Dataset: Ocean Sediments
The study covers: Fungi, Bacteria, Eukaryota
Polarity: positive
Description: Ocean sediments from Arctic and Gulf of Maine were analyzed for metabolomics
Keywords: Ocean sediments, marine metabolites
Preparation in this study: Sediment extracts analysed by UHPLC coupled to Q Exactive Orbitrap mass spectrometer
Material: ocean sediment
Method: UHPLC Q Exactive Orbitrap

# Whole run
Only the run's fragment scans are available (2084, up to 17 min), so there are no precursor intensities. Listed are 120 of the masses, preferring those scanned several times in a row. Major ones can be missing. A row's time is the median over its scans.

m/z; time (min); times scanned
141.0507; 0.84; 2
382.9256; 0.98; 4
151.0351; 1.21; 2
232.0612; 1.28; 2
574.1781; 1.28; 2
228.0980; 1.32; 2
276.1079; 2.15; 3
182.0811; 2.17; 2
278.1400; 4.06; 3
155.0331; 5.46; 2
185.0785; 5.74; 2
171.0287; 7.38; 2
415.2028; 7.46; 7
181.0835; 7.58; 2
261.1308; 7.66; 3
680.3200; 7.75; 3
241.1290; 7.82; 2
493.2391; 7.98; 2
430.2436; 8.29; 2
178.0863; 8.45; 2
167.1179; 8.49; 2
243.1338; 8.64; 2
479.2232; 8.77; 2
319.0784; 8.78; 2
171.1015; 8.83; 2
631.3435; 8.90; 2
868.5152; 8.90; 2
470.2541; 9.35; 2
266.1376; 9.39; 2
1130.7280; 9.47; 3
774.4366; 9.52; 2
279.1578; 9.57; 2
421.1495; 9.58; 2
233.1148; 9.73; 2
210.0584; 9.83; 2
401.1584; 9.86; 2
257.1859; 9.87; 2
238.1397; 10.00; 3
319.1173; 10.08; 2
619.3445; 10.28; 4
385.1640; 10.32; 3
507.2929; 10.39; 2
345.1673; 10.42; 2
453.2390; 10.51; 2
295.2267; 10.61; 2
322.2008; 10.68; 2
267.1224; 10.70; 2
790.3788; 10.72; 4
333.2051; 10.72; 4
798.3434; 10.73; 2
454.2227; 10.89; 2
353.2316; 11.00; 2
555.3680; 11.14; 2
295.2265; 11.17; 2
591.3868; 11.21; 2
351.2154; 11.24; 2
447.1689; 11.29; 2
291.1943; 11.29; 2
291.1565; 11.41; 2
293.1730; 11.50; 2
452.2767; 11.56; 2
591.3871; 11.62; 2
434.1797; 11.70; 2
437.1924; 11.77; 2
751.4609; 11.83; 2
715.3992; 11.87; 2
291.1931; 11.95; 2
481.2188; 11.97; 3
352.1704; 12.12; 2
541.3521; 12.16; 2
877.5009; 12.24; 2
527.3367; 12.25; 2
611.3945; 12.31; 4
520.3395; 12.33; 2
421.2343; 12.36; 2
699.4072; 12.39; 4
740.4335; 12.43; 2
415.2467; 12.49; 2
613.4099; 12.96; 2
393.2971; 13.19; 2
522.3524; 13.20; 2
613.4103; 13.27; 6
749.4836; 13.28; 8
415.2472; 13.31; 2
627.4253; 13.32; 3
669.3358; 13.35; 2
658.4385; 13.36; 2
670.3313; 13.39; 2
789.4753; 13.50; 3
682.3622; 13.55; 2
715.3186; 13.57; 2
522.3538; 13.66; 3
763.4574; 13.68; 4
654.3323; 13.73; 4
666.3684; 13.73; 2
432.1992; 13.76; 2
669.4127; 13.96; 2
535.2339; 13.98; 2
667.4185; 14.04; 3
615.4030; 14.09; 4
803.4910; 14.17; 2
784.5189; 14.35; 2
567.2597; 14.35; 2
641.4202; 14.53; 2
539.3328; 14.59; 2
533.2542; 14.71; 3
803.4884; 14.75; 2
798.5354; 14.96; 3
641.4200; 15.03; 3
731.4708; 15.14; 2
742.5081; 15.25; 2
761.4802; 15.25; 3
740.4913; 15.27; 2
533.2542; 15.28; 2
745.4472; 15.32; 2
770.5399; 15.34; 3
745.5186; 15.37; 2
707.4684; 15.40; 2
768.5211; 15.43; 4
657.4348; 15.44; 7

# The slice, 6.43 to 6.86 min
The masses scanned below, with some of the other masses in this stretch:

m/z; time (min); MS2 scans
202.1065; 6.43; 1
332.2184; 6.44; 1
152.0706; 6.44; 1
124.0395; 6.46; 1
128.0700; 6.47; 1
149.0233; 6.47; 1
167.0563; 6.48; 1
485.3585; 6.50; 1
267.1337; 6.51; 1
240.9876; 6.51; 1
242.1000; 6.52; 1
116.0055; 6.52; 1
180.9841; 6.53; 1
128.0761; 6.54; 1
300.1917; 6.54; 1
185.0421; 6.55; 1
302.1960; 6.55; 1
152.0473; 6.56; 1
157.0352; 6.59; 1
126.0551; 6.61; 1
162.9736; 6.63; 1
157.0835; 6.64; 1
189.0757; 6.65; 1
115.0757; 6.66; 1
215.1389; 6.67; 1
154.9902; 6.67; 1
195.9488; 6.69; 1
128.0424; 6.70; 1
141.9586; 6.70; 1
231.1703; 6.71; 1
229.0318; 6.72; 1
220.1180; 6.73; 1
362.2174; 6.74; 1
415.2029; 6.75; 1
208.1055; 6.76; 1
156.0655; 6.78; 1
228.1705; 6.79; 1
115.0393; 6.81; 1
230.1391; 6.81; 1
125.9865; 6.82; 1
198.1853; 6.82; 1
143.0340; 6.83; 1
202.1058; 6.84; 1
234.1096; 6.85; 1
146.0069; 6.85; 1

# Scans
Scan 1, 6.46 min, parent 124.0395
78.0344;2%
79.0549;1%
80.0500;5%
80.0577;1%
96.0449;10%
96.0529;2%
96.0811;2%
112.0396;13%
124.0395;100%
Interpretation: Ion C6H6NO2+, likely [M+H]+ of C6H5NO2; structure open.
Peak formulas, by exact mass:
- 78.0344 C5H4N+ loss of CH2O2
- 80.0500 C5H6N+ loss of CO2
- 96.0449 C5H6NO+ loss of CO
- 124.0395 C6H6NO2+ precursor

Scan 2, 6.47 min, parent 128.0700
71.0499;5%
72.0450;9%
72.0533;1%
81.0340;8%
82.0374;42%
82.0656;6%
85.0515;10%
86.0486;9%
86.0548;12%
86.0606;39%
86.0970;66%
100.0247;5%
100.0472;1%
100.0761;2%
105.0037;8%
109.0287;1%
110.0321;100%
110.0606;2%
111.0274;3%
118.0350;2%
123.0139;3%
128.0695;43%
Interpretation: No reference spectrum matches. No formula scored well. Precursor loses C2H2O to 86.0606. Fragments with one fitting formula: 86.0606 C4H8NO+, 82.0656 C5H8N+, 81.0340 C5H5O+, 72.0450 C3H6NO+.

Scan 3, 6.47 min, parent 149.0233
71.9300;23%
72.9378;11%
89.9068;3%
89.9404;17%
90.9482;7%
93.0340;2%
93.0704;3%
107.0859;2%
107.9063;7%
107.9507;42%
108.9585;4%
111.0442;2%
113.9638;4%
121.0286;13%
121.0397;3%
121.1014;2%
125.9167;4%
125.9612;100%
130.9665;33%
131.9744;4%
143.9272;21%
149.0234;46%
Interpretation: Likely inorganic or metal-containing ion.

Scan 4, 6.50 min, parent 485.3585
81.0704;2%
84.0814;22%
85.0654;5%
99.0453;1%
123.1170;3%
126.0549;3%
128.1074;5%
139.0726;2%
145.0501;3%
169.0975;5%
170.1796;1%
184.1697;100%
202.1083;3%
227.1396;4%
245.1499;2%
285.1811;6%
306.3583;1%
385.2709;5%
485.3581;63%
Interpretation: Ion formula probably C26H49N2O6+.
Peak formulas, by exact mass:
- 84.0814 C5H10N+
- 85.0654 C5H9O+
- 128.1074 C7H14NO+
- 169.0975 C8H13N2O2+
- 184.1697 C11H22NO+
- 227.1396 C11H19N2O3+
- 285.1811 C14H25N2O4+
- 385.2709 C20H37N2O5+
- 485.3581 C26H49N2O6+ precursor
Structure candidates for C26H48N2O6 [M+H]+, most likely first:
- 0.16 CC1(C)CC(O)CC(C)(C)N1CCOC(=O)CCC(=O)OCCN1C(C)(C)CC(O)CC1(C)C (in silico)
- 0.84 not listed

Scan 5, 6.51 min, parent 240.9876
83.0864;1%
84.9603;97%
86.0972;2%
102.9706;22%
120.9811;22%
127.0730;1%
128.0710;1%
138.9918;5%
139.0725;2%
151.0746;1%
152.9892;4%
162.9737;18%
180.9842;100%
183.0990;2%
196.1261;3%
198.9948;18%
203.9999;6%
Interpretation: Likely inorganic or metal-containing ion.

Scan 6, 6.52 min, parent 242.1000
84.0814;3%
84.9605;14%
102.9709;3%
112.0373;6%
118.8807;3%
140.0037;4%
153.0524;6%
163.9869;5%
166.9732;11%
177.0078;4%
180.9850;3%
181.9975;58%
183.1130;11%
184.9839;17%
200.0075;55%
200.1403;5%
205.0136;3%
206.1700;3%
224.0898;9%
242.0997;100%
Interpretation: The ion is C9H17NNaO5+. A better scan would help confirm this. Some main peaks are unassigned, so the spectrum may be mixed.

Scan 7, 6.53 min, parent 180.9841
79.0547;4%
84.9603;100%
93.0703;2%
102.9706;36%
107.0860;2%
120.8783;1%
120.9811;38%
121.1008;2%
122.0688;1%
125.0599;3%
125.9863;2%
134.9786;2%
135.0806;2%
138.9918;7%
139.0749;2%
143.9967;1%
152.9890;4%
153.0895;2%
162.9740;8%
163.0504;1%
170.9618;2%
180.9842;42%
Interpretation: Probably not a sample metabolite as such: calcium adduct ion, CaC3H9O4S+.

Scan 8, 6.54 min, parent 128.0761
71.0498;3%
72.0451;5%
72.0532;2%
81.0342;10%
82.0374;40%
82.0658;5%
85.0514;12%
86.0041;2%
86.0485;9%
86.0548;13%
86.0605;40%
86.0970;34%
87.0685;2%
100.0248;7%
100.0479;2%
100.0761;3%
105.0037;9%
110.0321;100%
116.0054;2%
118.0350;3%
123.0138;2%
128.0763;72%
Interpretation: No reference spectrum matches. No formula scored well.

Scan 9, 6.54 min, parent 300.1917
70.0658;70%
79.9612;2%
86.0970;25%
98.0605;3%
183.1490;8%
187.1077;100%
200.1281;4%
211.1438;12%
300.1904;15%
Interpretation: Ion C14H26N3O4+, likely [M+H]+ of C14H25N3O4; structure open.
Peak formulas, by exact mass:
- 70.0658 C4H8N+
- 86.0970 C5H12N+
- 183.1490 C10H19N2O+
- 187.1077 C8H15N2O3+
- 211.1438 C11H19N2O2+ loss of C3H7NO2
- 300.1904 C14H26N3O4+ precursor
Structure candidates for C14H25N3O4 [M+H]+, most likely first:
- 0.16 Ile-Pro-Ala, CCC(C)C(N)C(=O)N1CCCC1C(=O)NC(C)C(=O)O
- 0.11 Leu-Pro-Ala, CC(C)CC(N)C(=O)N1CCCC1C(=O)NC(C)C(=O)O
- 0.73 not listed

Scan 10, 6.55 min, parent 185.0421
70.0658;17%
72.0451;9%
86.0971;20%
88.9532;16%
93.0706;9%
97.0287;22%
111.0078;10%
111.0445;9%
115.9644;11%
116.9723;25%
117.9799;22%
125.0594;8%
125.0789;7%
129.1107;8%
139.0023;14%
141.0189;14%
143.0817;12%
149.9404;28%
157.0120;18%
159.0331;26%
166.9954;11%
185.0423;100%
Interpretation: Likely inorganic or metal-containing ion. A better scan would help confirm this.

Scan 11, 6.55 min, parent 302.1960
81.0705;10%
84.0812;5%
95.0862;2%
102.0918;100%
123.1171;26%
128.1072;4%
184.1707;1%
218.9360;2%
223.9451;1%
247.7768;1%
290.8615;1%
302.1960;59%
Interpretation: [M+H]+ of C15H27NO5; best candidate, uncertain: CC1(C)CC(OC(=O)CCC(=O)O)CC(C)(C)N1CCO.
Peak formulas, by exact mass:
- 81.0705 C6H9+
- 84.0812 C5H10N+
- 102.0918 C5H12NO+
- 123.1171 C9H15+
- 302.1960 C15H28NO5+ precursor
Structure candidates for C15H27NO5 [M+H]+, most likely first:
- 0.65 CC1(C)CC(OC(=O)CCC(=O)O)CC(C)(C)N1CCO
- 0.05 CC1(C)CC(O)CC(C)(C)N1CCOC(=O)CCC(=O)O
- 0.04 CCON1C(C)(C)CC(OC(=O)CCC(=O)O)CC1(C)C
- 0.03 CC(O)N1C(C)(C)CC(OC(=O)CCC(=O)O)CC1(C)C
- 0.23 not listed

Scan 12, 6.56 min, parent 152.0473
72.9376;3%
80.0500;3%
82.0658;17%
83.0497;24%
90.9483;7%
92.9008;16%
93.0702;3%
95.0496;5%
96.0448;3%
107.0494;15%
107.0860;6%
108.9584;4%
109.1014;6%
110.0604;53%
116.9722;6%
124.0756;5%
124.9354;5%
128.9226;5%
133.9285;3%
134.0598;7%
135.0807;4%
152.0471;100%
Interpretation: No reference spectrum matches. No formula scored well. Fragments with one fitting formula: 107.0494 C7H7O+, 96.0448 C5H6NO+, 95.0496 C6H7O+, 83.0497 C5H7O+, 80.0500 C5H6N+.

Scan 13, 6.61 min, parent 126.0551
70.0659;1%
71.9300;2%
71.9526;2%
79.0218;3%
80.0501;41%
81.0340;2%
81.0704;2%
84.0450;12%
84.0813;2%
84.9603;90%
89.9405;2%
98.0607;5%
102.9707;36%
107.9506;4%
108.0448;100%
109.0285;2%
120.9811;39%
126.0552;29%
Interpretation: Ion C6H8NO2+, likely [M+H]+ of C6H7NO2; structure open.

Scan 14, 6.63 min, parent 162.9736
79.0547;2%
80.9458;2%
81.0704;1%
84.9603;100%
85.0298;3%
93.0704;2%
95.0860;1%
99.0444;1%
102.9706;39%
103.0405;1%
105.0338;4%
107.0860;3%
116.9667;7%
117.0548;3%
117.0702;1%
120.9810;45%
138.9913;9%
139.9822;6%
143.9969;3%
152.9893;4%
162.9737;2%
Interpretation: Probably not a sample metabolite as such: calcium adduct ion, CaC3H7O3S+.

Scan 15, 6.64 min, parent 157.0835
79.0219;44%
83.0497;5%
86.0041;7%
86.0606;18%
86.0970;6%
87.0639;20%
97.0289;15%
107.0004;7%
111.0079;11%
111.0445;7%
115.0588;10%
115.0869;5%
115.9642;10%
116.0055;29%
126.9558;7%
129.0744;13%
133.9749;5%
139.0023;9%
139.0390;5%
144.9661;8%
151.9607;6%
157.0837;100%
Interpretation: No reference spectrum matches. No formula scored well. Fragments with one fitting formula: 115.0869 C5H11N2O+, 111.0445 C6H7O2+, 97.0289 C5H5O2+, 86.0606 C4H8NO+, 83.0497 C5H7O+.

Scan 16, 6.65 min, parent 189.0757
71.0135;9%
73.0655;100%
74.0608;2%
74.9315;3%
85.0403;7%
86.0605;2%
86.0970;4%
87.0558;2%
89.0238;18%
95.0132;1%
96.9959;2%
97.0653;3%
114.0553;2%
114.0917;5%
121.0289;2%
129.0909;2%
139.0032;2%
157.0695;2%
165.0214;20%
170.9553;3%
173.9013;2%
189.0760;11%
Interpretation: Ion formula probably C8H13O5+. This spectrum alone may not be enough to confirm it.
Peak formulas, by exact mass:
- 71.0135 C3H3O2+
- 73.0655 C4H9O+
- 89.0238 C3H5O3+
- 189.0760 C8H13O5+ precursor

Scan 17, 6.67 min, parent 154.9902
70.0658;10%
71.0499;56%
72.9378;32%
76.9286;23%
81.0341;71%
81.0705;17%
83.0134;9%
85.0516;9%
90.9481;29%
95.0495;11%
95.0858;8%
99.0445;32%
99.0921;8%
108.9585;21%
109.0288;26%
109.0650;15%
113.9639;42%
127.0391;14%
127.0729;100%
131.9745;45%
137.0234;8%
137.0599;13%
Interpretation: Likely inorganic or metal-containing ion. A better scan would help confirm this.

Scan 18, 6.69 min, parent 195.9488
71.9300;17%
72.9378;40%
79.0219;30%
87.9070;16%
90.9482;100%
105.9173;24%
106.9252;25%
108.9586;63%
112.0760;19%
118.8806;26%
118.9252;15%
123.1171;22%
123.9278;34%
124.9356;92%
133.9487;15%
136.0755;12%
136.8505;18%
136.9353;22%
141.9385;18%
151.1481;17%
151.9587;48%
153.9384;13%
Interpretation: Likely inorganic or metal-containing ion.

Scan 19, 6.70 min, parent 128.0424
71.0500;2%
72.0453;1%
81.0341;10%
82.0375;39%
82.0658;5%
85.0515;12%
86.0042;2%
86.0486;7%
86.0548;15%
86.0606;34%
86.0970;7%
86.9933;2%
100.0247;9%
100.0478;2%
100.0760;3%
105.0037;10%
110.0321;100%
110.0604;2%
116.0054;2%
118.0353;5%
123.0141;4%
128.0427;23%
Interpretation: Ion formula probably C6H7O3+. The selected precursor is its M+1 isotope peak.

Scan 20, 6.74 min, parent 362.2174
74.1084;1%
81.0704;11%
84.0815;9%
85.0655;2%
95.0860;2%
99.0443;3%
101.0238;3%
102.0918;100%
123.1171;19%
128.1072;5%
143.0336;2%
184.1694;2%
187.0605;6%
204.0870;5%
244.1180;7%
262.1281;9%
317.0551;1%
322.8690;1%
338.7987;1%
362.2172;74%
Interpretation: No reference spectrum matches. Tentative formulas, best first: C17H32NO7+ 0.88. Assuming C17H32NO7+: fragments: 244.1180 C11H18NO5+, 204.0870 C8H14NO5+, 187.0605 C8H11O5+, 123.1171 C9H15+, 81.0704 C6H9+.

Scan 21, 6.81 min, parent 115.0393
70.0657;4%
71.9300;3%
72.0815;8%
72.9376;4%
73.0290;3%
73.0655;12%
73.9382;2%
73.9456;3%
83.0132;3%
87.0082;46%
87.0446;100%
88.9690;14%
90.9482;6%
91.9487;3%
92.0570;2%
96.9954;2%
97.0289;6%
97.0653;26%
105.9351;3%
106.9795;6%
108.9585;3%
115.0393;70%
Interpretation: Ion C5H7O3+, likely [M+H]+ of C5H6O3; structure open. A better scan would help confirm this.
Peak formulas, by exact mass:
- 87.0082 C3H3O3+ loss of C2H4
- 87.0446 C4H7O2+ loss of CO
- 97.0289 C5H5O2+ loss of H2O
- 115.0393 C5H7O3+ precursor
Structure candidates for C5H6O3 [M+H]+, most likely first:
- 0.09 2,3-dihydro-1,4-dioxepin-5-one, O=C1C=COCCO1
- 0.03 2H-pyran-4,5-diol, OC1=CCOC=C1O
- 0.88 not listed

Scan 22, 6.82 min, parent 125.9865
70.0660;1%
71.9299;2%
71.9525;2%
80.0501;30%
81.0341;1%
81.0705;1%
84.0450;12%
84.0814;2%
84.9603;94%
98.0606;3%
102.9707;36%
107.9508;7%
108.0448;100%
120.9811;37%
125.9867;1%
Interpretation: Probably not a sample metabolite as such: calcium adduct ion, CaC3H4NO2+.

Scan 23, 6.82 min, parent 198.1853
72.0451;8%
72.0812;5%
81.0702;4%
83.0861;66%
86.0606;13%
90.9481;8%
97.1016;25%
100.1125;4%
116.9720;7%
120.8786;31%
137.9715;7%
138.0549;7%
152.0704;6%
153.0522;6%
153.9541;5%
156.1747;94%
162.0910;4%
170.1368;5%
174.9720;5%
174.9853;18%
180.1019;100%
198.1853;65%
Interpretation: Ion C12H24NO+, likely [M+H]+ of C12H23NO; structure open.
Peak formulas, by exact mass:
- 72.0451 C3H6NO+
- 72.0812 C4H10N+
- 81.0702 C6H9+
- 83.0861 C6H11+
- 86.0606 C4H8NO+
- 97.1016 C7H13+
- 100.1125 C6H14N+ loss of C6H10O
- 156.1747 C10H22N+ loss of C2H2O
- 198.1853 C12H24NO+ precursor

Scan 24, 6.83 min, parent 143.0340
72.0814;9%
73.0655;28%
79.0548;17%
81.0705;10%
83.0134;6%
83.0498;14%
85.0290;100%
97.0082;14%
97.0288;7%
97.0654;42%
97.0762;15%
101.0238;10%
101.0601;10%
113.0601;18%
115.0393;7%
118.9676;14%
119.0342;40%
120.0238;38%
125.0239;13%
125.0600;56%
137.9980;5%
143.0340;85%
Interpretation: Ion formula probably C6H7O4+.

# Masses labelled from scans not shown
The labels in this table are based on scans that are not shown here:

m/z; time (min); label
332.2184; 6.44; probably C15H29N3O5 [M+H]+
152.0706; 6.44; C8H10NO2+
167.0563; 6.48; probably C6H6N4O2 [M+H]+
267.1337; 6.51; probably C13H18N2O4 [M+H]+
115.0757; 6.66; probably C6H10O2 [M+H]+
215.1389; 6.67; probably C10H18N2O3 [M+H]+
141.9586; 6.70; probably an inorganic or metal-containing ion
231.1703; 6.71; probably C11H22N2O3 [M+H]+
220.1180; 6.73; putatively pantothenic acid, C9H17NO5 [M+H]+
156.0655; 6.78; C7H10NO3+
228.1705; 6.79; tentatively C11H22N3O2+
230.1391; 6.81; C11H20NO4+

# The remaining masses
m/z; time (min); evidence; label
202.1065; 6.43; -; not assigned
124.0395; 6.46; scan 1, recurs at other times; probably C6H5NO2 [M+H]+ (perhaps background, or a peak's tail)
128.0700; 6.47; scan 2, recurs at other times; not assigned (perhaps background, or a peak's tail)
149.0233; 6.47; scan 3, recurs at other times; probably an inorganic or metal-containing ion (perhaps background, or a peak's tail)
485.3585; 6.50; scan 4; tentatively C26H49N2O6+
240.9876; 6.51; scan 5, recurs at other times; probably an inorganic or metal-containing ion (perhaps background, or a peak's tail)
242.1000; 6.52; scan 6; probably C9H17NNaO5+ (the spectrum may be mixed)
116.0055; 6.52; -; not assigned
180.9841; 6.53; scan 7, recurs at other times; probably a calcium adduct ion (perhaps background, or a peak's tail)
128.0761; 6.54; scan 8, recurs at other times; not assigned (perhaps background, or a peak's tail)
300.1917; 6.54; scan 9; probably C14H25N3O4 [M+H]+
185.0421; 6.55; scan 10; probably an inorganic or metal-containing ion
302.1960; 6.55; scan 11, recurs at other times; tentatively CC1(C)CC(OC(=O)CCC(=O)O)CC(C)(C)N1CCO, C15H27NO5 [M+H]+, usually a lab contaminant (perhaps background, or a peak's tail)
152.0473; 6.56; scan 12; not assigned
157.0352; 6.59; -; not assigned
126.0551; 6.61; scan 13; probably C6H7NO2 [M+H]+
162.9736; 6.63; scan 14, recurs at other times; probably a calcium adduct ion (perhaps background, or a peak's tail)
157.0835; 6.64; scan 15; not assigned
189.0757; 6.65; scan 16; tentatively C8H13O5+
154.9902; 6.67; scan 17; probably an inorganic or metal-containing ion
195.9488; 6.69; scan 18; probably an inorganic or metal-containing ion
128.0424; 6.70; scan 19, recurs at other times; perhaps an isotope peak of C6H7O3+ (perhaps background, or a peak's tail)
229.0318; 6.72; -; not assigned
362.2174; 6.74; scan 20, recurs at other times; not assigned (perhaps background, or a peak's tail)
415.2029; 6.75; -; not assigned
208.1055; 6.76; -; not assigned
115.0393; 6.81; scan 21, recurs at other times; probably C5H6O3 [M+H]+ (perhaps background, or a peak's tail)
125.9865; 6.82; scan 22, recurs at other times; probably a calcium adduct ion (perhaps background, or a peak's tail)
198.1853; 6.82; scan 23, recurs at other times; probably C12H23NO [M+H]+ (perhaps background, or a peak's tail)
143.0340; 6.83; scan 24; tentatively C6H7O4+
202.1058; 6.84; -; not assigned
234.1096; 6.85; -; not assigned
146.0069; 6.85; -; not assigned